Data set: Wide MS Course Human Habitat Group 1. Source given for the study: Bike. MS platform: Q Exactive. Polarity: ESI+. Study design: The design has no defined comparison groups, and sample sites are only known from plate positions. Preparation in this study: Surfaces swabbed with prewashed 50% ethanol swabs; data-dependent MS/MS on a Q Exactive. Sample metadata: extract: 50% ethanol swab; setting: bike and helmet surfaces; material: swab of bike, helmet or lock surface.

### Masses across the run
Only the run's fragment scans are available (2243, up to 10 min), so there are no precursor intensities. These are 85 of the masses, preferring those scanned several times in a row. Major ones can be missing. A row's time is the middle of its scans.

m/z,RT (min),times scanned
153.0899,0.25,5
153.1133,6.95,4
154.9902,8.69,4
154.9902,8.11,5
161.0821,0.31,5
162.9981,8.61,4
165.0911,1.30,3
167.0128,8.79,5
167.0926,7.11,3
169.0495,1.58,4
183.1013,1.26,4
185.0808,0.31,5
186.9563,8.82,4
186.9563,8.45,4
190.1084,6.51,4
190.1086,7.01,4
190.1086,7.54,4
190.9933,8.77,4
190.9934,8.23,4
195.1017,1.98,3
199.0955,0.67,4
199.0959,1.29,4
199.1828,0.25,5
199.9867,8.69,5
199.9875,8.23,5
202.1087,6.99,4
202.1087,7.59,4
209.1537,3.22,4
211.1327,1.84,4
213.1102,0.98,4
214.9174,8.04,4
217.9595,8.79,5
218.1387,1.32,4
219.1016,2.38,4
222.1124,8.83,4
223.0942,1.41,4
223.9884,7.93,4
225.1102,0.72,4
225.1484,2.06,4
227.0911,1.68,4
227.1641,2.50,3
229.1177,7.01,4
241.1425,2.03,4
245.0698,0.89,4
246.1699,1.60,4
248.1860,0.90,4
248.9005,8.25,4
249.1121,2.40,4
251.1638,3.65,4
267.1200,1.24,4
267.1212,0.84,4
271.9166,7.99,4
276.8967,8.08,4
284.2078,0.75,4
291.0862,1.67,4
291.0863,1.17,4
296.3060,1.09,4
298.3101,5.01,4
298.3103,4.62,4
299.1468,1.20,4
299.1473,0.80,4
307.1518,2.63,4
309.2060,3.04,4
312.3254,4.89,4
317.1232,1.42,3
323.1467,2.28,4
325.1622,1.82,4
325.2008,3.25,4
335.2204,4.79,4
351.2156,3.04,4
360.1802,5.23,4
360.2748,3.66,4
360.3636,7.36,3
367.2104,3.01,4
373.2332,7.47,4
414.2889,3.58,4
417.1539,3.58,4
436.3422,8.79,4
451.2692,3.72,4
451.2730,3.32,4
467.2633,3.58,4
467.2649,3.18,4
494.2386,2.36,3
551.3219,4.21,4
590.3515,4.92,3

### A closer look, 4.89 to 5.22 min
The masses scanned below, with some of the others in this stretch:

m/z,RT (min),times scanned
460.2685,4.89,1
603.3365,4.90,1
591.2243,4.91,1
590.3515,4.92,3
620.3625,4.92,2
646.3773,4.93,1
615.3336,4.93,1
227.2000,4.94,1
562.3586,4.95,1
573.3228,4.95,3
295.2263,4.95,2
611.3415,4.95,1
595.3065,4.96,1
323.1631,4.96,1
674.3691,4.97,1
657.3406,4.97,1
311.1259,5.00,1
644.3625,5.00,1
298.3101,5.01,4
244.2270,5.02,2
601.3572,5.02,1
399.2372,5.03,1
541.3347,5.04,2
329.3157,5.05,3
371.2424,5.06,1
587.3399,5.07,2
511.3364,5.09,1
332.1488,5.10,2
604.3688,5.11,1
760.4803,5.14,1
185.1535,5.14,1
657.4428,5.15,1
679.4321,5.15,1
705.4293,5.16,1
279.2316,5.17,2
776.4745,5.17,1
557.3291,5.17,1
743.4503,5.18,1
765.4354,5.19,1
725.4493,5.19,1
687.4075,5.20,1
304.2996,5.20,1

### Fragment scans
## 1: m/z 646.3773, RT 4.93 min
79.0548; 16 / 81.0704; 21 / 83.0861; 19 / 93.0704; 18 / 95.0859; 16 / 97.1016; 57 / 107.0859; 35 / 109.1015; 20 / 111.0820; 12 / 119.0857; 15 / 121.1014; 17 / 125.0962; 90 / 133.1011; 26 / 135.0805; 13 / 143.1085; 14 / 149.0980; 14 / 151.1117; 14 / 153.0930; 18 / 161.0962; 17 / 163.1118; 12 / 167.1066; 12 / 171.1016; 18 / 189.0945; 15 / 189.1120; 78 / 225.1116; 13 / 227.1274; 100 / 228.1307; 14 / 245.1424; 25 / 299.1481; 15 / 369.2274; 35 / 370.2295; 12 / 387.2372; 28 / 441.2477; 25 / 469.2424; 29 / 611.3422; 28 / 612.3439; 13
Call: Losses from the precursor: H2O + NH3 to 611.3422. Low-mass fragments fit 163.1118 C11H15O+, 133.1011 C10H13+, 119.0857 C9H11+, 109.1015 C8H13+, 107.0859 C8H11+, 97.1016 C7H13+, 95.0859 C7H11+, 93.0704 C7H9+, 83.0861 C6H11+, 81.0704 C6H9+, 79.0548 C6H7+. Ranked ion formulas (unconfirmed): C32H56NO12+ 0.19; C36H56NO7S+ 0.11. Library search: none.

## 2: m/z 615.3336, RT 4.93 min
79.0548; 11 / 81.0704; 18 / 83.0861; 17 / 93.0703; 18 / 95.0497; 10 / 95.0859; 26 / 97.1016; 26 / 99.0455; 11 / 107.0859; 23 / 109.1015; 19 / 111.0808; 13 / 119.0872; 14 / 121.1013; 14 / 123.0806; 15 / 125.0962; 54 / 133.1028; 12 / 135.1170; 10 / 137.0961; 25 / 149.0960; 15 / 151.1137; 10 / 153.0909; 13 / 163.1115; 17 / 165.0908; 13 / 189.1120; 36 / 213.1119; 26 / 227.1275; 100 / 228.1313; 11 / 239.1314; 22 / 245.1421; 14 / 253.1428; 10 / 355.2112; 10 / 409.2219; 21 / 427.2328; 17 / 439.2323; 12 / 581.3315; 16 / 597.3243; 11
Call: Best ion formula, uncertain: C29H52NaO12+. Another ion of the same compound would help confirm this. Estimated probability 0.71.
Peak assignments: m/z 597.3243 C29H50NaO11+ (H2O lost) | m/z 439.2323 C21H36NaO8+ | m/z 427.2328 C22H35O8+ | m/z 409.2219 C20H34NaO7+ | m/z 253.1428 C14H21O4+ | m/z 227.1275 C12H19O4+ | m/z 213.1119 C11H17O4+ | m/z 189.1120 C9H17O4+ | m/z 165.0908 C10H13O2+ | m/z 163.1115 C11H15O+ | m/z 153.0909 C9H13O2+ | m/z 149.0960 C10H13O+ | m/z 137.0961 C9H13O+ | m/z 135.1170 C10H15+ | m/z 111.0808 C7H11O+ | m/z 109.1015 C8H13+ | m/z 107.0859 C8H11+ | m/z 97.1016 C7H13+ | m/z 95.0859 C7H11+ | m/z 95.0497 C6H7O+ | m/z 93.0703 C7H9+ | m/z 83.0861 C6H11+ | m/z 81.0704 C6H9+ | m/z 79.0548 C6H7+

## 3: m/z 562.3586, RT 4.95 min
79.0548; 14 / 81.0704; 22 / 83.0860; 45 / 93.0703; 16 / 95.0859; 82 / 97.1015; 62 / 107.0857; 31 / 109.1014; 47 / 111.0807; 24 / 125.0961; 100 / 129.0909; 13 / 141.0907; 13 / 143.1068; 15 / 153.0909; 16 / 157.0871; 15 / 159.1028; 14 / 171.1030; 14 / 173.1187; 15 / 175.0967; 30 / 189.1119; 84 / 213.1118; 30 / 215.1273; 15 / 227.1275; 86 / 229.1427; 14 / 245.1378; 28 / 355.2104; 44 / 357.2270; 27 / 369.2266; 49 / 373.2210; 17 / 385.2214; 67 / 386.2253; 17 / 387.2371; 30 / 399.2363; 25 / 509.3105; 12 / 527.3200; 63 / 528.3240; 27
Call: Best ion formula, uncertain: C28H52NO10+.
Peak assignments: m/z 527.3200 C28H47O9+ (H2O + NH3 lost) | m/z 509.3105 C28H45O8+ (2 H2O + NH3 lost) | m/z 399.2363 C21H35O7+ | m/z 387.2371 C20H35O7+ | m/z 385.2214 C20H33O7+ | m/z 373.2210 C19H33O7+ | m/z 369.2266 C20H33O6+ | m/z 357.2270 C19H33O6+ | m/z 355.2104 C19H31O6+ | m/z 245.1378 C12H21O5+ | m/z 229.1427 C12H21O4+ | m/z 227.1275 C12H19O4+ | m/z 215.1273 C11H19O4+ | m/z 213.1118 C11H17O4+ | m/z 189.1119 C9H17O4+ | m/z 175.0967 C8H15O4+ | m/z 153.0909 C9H13O2+ | m/z 143.1068 C8H15O2+ | m/z 141.0907 C8H13O2+ | m/z 129.0909 C7H13O2+ | m/z 111.0807 C7H11O+ | m/z 109.1014 C8H13+ | m/z 107.0857 C8H11+ | m/z 97.1015 C7H13+ | m/z 95.0859 C7H11+ | m/z 93.0703 C7H9+ | m/z 83.0860 C6H11+ | m/z 81.0704 C6H9+ | m/z 79.0548 C6H7+

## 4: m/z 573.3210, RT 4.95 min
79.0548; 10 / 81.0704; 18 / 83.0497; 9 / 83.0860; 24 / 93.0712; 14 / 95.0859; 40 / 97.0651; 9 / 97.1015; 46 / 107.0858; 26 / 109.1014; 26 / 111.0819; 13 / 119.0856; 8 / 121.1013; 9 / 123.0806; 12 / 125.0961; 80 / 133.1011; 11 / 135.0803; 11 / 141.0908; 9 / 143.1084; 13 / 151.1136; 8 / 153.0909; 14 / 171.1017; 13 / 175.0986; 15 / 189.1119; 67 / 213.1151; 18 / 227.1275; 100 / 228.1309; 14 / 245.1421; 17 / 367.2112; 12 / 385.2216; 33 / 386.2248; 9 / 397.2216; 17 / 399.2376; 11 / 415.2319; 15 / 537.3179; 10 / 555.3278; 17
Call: Low-mass fragments fit 133.1011 C10H13+, 119.0856 C9H11+, 109.1014 C8H13+, 107.0858 C8H11+, 97.1015 C7H13+, 97.0651 C6H9O+, 95.0859 C7H11+, 83.0860 C6H11+, 83.0497 C5H7O+, 81.0704 C6H9+, 79.0548 C6H7+. No confident formula. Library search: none.

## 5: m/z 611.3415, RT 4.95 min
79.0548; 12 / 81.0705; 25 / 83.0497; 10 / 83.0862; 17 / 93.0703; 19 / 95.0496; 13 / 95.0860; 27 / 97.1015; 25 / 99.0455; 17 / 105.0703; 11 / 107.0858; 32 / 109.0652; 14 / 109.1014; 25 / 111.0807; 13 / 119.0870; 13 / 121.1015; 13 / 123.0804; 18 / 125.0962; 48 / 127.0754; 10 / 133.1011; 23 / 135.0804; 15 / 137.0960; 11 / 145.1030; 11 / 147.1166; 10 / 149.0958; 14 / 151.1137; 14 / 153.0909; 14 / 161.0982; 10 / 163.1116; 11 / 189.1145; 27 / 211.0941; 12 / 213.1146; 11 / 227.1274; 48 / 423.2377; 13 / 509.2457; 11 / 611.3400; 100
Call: Low-mass fragments fit 147.1166 C11H15+, 133.1011 C10H13+, 127.0754 C7H11O2+, 111.0807 C7H11O+, 109.1014 C8H13+, 109.0652 C7H9O+, 107.0858 C8H11+, 105.0703 C8H9+, 97.1015 C7H13+, 95.0860 C7H11+, 95.0496 C6H7O+, 93.0703 C7H9+, 83.0862 C6H11+, 83.0497 C5H7O+, 81.0705 C6H9+, 79.0548 C6H7+. No confident formula. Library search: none.

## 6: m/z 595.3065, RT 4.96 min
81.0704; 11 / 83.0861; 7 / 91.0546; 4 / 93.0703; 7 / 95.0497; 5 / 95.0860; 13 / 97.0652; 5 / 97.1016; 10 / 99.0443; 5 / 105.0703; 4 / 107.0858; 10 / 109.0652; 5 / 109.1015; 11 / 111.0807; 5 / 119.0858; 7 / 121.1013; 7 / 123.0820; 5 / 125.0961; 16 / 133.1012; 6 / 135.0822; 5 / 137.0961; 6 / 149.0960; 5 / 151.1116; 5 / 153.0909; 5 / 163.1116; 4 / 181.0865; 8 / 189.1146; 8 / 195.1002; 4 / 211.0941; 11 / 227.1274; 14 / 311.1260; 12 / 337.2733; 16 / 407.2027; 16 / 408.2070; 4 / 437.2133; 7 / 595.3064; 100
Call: Best ion formula, uncertain: C29H48NaO11+. Another ion of the same compound would help confirm this. Estimated probability 0.71.
Peak assignments: m/z 595.3064 C29H48NaO11+ (precursor) | m/z 437.2133 C21H34NaO8+ | m/z 407.2027 C20H32NaO7+ | m/z 227.1274 C12H19O4+ | m/z 211.0941 C9H16NaO4+ | m/z 195.1002 C9H16NaO3+ | m/z 181.0865 C10H13O3+ | m/z 163.1116 C11H15O+ | m/z 153.0909 C9H13O2+ | m/z 151.1116 C10H15O+ | m/z 149.0960 C10H13O+ | m/z 137.0961 C9H13O+ | m/z 133.1012 C10H13+ | m/z 119.0858 C9H11+ | m/z 111.0807 C7H11O+ | m/z 109.1015 C8H13+ | m/z 109.0652 C7H9O+ | m/z 107.0858 C8H11+ | m/z 105.0703 C8H9+ | m/z 99.0443 C5H7O2+ | m/z 97.1016 C7H13+ | m/z 97.0652 C6H9O+ | m/z 95.0860 C7H11+ | m/z 95.0497 C6H7O+ | m/z 93.0703 C7H9+ | m/z 91.0546 C7H7+ | m/z 83.0861 C6H11+ | m/z 81.0704 C6H9+

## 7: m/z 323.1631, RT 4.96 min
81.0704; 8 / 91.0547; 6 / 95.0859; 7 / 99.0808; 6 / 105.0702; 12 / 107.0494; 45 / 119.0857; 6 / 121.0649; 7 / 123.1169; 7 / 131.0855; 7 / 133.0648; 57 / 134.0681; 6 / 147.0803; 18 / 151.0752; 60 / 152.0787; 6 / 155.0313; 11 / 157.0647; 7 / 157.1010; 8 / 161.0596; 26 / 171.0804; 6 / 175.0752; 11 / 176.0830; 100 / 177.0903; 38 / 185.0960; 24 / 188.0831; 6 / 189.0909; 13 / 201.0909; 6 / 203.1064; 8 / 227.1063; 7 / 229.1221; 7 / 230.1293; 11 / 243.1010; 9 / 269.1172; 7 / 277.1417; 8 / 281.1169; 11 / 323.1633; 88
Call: Losses from the precursor: C3H6 to 281.1169. Ranked ion formulas (unconfirmed): C21H23O3+ 0.72. Assuming C21H23O3+: assigned product ions: 281.1169 C18H17O3+, 269.1172 C17H17O3+, 243.1010 C15H15O3+, 229.1221 C15H17O2+, 227.1063 C15H15O2+, 203.1064 C13H15O2+, 201.0909 C13H13O2+, 189.0909 C12H13O2+, 185.0960 C13H13O+, 177.0903 C11H13O2+, 175.0752 C11H11O2+, 171.0804 C12H11O+, 161.0596 C10H9O2+, 157.1010 C12H13+, 157.0647 C11H9O+, 151.0752 C9H11O2+, 147.0803 C10H11O+, 133.0648 C9H9O+, 131.0855 C10H11+, 123.1169 C9H15+, 121.0649 C8H9O+, 119.0857 C9H11+, 107.0494 C7H7O+, 105.0702 C8H9+, 99.0808 C6H11O+, 95.0859 C7H11+, 91.0547 C7H7+, 81.0704 C6H9+. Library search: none.

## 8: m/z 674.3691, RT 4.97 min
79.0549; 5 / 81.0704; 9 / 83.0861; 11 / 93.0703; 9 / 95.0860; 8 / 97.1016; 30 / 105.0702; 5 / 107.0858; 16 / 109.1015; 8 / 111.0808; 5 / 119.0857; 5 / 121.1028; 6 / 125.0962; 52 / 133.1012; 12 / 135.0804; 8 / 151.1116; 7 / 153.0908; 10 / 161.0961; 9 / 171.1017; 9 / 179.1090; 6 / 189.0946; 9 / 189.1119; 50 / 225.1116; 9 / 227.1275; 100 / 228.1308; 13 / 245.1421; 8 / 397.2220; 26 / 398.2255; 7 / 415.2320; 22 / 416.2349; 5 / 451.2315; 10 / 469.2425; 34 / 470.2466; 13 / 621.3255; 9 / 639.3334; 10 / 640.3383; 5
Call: Losses from the precursor: H2O + NH3 to 639.3334. Low-mass fragments fit 171.1017 C9H15O3+, 133.1012 C10H13+, 119.0857 C9H11+, 111.0808 C7H11O+, 109.1015 C8H13+, 107.0858 C8H11+, 105.0702 C8H9+, 97.1016 C7H13+, 95.0860 C7H11+, 93.0703 C7H9+, 83.0861 C6H11+, 81.0704 C6H9+. No confident formula. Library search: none.

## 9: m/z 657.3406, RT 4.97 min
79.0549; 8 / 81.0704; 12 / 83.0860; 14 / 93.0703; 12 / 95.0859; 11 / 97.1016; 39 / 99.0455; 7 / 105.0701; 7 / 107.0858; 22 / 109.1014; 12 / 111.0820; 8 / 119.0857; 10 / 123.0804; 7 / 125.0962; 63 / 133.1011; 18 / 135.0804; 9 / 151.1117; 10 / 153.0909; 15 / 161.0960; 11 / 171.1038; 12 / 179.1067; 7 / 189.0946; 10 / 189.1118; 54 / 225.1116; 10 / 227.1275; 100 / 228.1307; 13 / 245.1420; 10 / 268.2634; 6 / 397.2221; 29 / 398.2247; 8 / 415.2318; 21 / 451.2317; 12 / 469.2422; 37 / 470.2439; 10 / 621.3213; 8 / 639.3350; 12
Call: Low-mass fragments fit 133.1011 C10H13+, 119.0857 C9H11+, 109.1014 C8H13+, 107.0858 C8H11+, 105.0701 C8H9+, 97.1016 C7H13+, 95.0859 C7H11+, 93.0703 C7H9+, 83.0860 C6H11+, 81.0704 C6H9+, 79.0549 C6H7+. No confident formula. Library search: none.

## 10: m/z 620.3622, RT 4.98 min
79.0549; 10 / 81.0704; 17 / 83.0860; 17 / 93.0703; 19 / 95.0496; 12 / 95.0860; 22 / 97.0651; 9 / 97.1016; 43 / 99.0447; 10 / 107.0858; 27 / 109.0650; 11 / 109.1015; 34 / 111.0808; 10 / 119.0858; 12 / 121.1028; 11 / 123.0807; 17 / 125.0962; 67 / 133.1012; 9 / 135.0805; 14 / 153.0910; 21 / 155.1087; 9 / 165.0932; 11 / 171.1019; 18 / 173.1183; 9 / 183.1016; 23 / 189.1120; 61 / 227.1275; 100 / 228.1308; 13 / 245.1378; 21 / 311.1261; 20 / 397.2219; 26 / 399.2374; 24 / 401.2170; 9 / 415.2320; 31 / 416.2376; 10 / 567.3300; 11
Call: Best ion formula, uncertain: C30H54NO12+.
Peak assignments: m/z 415.2320 C21H35O8+ | m/z 401.2170 C20H33O8+ | m/z 399.2374 C21H35O7+ | m/z 397.2219 C21H33O7+ | m/z 245.1378 C12H21O5+ | m/z 227.1275 C12H19O4+ | m/z 189.1120 C9H17O4+ | m/z 183.1016 C10H15O3+ | m/z 173.1183 C9H17O3+ | m/z 171.1019 C9H15O3+ | m/z 153.0910 C9H13O2+ | m/z 133.1012 C10H13+ | m/z 119.0858 C9H11+ | m/z 111.0808 C7H11O+ | m/z 109.1015 C8H13+ | m/z 109.0650 C7H9O+ | m/z 107.0858 C8H11+ | m/z 99.0447 C5H7O2+ | m/z 97.1016 C7H13+ | m/z 97.0651 C6H9O+ | m/z 95.0860 C7H11+ | m/z 95.0496 C6H7O+ | m/z 93.0703 C7H9+ | m/z 83.0860 C6H11+ | m/z 81.0704 C6H9+ | m/z 79.0549 C6H7+

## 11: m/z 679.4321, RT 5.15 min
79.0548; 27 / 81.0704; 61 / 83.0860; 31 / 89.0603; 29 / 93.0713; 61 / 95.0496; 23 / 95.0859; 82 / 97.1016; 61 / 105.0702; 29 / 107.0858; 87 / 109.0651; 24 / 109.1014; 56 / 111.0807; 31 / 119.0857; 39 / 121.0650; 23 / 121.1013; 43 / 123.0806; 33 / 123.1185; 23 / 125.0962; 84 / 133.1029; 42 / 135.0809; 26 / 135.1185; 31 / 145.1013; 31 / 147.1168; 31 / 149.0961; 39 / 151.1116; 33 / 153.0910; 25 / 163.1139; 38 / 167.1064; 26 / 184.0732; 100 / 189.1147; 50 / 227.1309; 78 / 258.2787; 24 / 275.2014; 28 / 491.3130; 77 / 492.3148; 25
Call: Low-mass fragments fit 147.1168 C11H15+, 145.1013 C11H13+, 121.0650 C8H9O+, 119.0857 C9H11+, 111.0807 C7H11O+, 109.1014 C8H13+, 109.0651 C7H9O+, 107.0858 C8H11+, 105.0702 C8H9+, 97.1016 C7H13+, 95.0859 C7H11+, 95.0496 C6H7O+, 89.0603 C4H9O2+, 83.0860 C6H11+, 81.0704 C6H9+, 79.0548 C6H7+. No confident formula. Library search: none.

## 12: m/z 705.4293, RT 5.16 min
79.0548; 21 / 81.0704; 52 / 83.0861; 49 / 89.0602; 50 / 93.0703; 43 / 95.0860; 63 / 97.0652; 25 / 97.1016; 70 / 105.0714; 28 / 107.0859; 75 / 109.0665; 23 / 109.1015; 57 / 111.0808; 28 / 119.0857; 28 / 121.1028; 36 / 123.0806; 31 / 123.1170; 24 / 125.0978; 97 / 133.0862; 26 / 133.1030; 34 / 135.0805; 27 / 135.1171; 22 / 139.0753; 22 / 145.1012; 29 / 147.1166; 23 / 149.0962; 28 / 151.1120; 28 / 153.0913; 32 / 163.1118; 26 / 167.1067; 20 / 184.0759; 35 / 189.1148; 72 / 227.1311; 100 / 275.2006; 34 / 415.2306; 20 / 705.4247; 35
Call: Low-mass fragments fit 163.1118 C11H15O+, 151.1120 C10H15O+, 149.0962 C10H13O+, 147.1166 C11H15+, 145.1012 C11H13+, 135.1171 C10H15+, 133.0862 C6H13O3+, 123.1170 C9H15+, 119.0857 C9H11+, 111.0808 C7H11O+, 109.1015 C8H13+, 107.0859 C8H11+, 97.1016 C7H13+, 97.0652 C6H9O+, 95.0860 C7H11+, 93.0703 C7H9+, 89.0602 C4H9O2+, 83.0861 C6H11+, 81.0704 C6H9+, 79.0548 C6H7+. No confident formula. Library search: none.

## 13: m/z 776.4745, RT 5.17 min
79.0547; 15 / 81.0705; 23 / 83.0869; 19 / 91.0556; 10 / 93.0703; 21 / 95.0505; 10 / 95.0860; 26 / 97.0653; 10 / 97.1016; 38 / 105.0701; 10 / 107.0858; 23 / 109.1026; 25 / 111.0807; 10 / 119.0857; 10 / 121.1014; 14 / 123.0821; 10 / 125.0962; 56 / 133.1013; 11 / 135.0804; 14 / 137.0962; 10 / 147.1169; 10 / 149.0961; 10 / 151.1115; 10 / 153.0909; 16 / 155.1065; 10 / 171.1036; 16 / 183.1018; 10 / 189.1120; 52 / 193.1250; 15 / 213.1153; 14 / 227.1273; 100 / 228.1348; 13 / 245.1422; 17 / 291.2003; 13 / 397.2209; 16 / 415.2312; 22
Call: Low-mass fragments fit 147.1169 C11H15+, 137.0962 C9H13O+, 133.1013 C10H13+, 119.0857 C9H11+, 111.0807 C7H11O+, 107.0858 C8H11+, 105.0701 C8H9+, 97.1016 C7H13+, 97.0653 C6H9O+, 95.0860 C7H11+, 93.0703 C7H9+, 81.0705 C6H9+, 79.0547 C6H7+. No confident formula. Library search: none.

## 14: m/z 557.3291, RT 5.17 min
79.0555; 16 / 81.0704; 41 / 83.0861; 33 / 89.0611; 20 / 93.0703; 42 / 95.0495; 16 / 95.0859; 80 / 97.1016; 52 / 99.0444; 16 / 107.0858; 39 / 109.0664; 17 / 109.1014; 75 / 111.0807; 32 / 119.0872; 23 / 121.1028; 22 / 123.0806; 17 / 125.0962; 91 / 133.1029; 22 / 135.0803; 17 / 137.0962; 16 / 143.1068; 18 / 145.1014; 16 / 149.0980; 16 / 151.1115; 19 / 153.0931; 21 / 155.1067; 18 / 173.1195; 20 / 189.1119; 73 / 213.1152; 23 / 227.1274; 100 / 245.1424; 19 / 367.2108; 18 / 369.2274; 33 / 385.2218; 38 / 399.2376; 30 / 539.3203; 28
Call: Losses from the precursor: H2O to 539.3203. Low-mass fragments fit 155.1067 C9H15O2+, 145.1014 C11H13+, 143.1068 C8H15O2+, 137.0962 C9H13O+, 111.0807 C7H11O+, 109.1014 C8H13+, 107.0858 C8H11+, 99.0444 C5H7O2+, 97.1016 C7H13+, 95.0859 C7H11+, 95.0495 C6H7O+, 93.0703 C7H9+, 83.0861 C6H11+, 81.0704 C6H9+. No confident formula. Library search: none.

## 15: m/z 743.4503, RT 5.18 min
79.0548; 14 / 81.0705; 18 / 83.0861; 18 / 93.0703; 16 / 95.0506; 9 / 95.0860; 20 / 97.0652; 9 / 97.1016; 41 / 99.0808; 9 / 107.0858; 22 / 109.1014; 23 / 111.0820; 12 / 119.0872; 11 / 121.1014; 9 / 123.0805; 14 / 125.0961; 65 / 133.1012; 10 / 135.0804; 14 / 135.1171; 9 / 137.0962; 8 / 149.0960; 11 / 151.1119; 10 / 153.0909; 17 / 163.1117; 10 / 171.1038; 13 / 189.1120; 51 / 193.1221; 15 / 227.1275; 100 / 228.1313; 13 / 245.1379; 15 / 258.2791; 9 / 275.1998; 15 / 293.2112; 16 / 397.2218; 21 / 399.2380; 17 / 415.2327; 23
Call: Low-mass fragments fit 151.1119 C10H15O+, 137.0962 C9H13O+, 135.1171 C10H15+, 133.1012 C10H13+, 109.1014 C8H13+, 107.0858 C8H11+, 99.0808 C6H11O+, 97.1016 C7H13+, 97.0652 C6H9O+, 95.0860 C7H11+, 93.0703 C7H9+, 83.0861 C6H11+, 81.0705 C6H9+, 79.0548 C6H7+. Ranked ion formulas (unconfirmed): C46H63O8+ 0.42. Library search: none.

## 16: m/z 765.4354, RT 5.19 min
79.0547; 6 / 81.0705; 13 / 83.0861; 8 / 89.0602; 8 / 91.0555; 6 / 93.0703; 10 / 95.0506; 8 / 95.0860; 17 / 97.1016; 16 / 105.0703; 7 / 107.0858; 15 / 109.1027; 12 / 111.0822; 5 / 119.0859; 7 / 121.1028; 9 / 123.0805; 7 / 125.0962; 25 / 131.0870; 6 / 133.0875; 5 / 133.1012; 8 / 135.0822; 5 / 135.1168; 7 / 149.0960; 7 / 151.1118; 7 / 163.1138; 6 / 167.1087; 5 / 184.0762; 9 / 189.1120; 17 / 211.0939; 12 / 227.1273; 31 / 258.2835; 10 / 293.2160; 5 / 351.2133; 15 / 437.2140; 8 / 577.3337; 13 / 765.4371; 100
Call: Low-mass fragments fit 151.1118 C10H15O+, 135.1168 C10H15+, 133.1012 C10H13+, 119.0859 C9H11+, 107.0858 C8H11+, 105.0703 C8H9+, 97.1016 C7H13+, 95.0860 C7H11+, 93.0703 C7H9+, 89.0602 C4H9O2+, 83.0861 C6H11+, 81.0705 C6H9+, 79.0547 C6H7+. No confident formula. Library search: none.

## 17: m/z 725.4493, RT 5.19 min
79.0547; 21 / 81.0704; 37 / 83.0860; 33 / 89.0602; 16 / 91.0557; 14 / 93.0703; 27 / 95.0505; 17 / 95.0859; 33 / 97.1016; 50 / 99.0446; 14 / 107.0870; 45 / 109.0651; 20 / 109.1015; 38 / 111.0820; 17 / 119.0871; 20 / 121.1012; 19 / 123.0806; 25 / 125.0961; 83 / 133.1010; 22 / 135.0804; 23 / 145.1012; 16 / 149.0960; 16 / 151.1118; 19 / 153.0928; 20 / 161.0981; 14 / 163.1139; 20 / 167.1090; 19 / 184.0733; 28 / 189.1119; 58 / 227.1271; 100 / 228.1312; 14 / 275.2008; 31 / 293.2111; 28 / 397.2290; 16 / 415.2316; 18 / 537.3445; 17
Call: Low-mass fragments fit 151.1118 C10H15O+, 145.1012 C11H13+, 133.1010 C10H13+, 109.1015 C8H13+, 109.0651 C7H9O+, 99.0446 C5H7O2+, 97.1016 C7H13+, 95.0859 C7H11+, 93.0703 C7H9+, 89.0602 C4H9O2+, 83.0860 C6H11+, 81.0704 C6H9+, 79.0547 C6H7+. No confident formula. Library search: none.

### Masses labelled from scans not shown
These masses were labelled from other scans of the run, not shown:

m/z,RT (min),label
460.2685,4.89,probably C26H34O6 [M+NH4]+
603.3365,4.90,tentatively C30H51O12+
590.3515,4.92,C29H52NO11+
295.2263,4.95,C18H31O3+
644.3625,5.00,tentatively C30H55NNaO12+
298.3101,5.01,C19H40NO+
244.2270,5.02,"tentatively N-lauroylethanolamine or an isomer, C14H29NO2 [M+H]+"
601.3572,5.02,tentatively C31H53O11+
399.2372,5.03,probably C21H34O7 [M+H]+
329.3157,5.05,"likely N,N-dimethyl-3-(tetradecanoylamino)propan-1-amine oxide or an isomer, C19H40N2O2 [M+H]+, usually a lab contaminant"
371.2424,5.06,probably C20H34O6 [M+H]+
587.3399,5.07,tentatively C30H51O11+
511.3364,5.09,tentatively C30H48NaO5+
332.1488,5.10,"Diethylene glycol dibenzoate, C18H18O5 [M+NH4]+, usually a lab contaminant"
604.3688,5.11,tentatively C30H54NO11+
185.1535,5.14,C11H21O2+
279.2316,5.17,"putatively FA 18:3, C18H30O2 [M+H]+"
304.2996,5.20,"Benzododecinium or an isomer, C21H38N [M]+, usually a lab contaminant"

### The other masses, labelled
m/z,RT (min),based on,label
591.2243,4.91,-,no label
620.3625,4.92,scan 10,tentatively C30H54NO12+
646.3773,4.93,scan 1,no label
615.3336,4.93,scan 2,tentatively C29H52NaO12+
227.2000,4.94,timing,probably [M+H-NH3]+ of the molecule that gives 244.2270 (tentatively N-lauroylethanolamine or an isomer)
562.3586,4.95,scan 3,tentatively C28H52NO10+
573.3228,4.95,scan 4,no label
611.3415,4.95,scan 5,no label
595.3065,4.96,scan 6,tentatively C29H48NaO11+
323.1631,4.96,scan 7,no label
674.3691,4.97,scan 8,no label
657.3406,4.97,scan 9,no label
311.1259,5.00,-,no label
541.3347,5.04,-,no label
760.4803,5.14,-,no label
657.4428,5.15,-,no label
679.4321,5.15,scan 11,no label
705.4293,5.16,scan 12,no label
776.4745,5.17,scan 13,no label
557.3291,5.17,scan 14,no label
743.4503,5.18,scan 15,no label
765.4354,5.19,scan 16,no label
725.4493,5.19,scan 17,no label
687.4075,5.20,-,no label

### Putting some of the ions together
- At 5.02 min, 2 masses probably come from one molecule, tentatively N-lauroylethanolamine or an isomer (C14H29NO2): 244.2270 [M+H]+ and 227.2000 [M+H-NH3]+.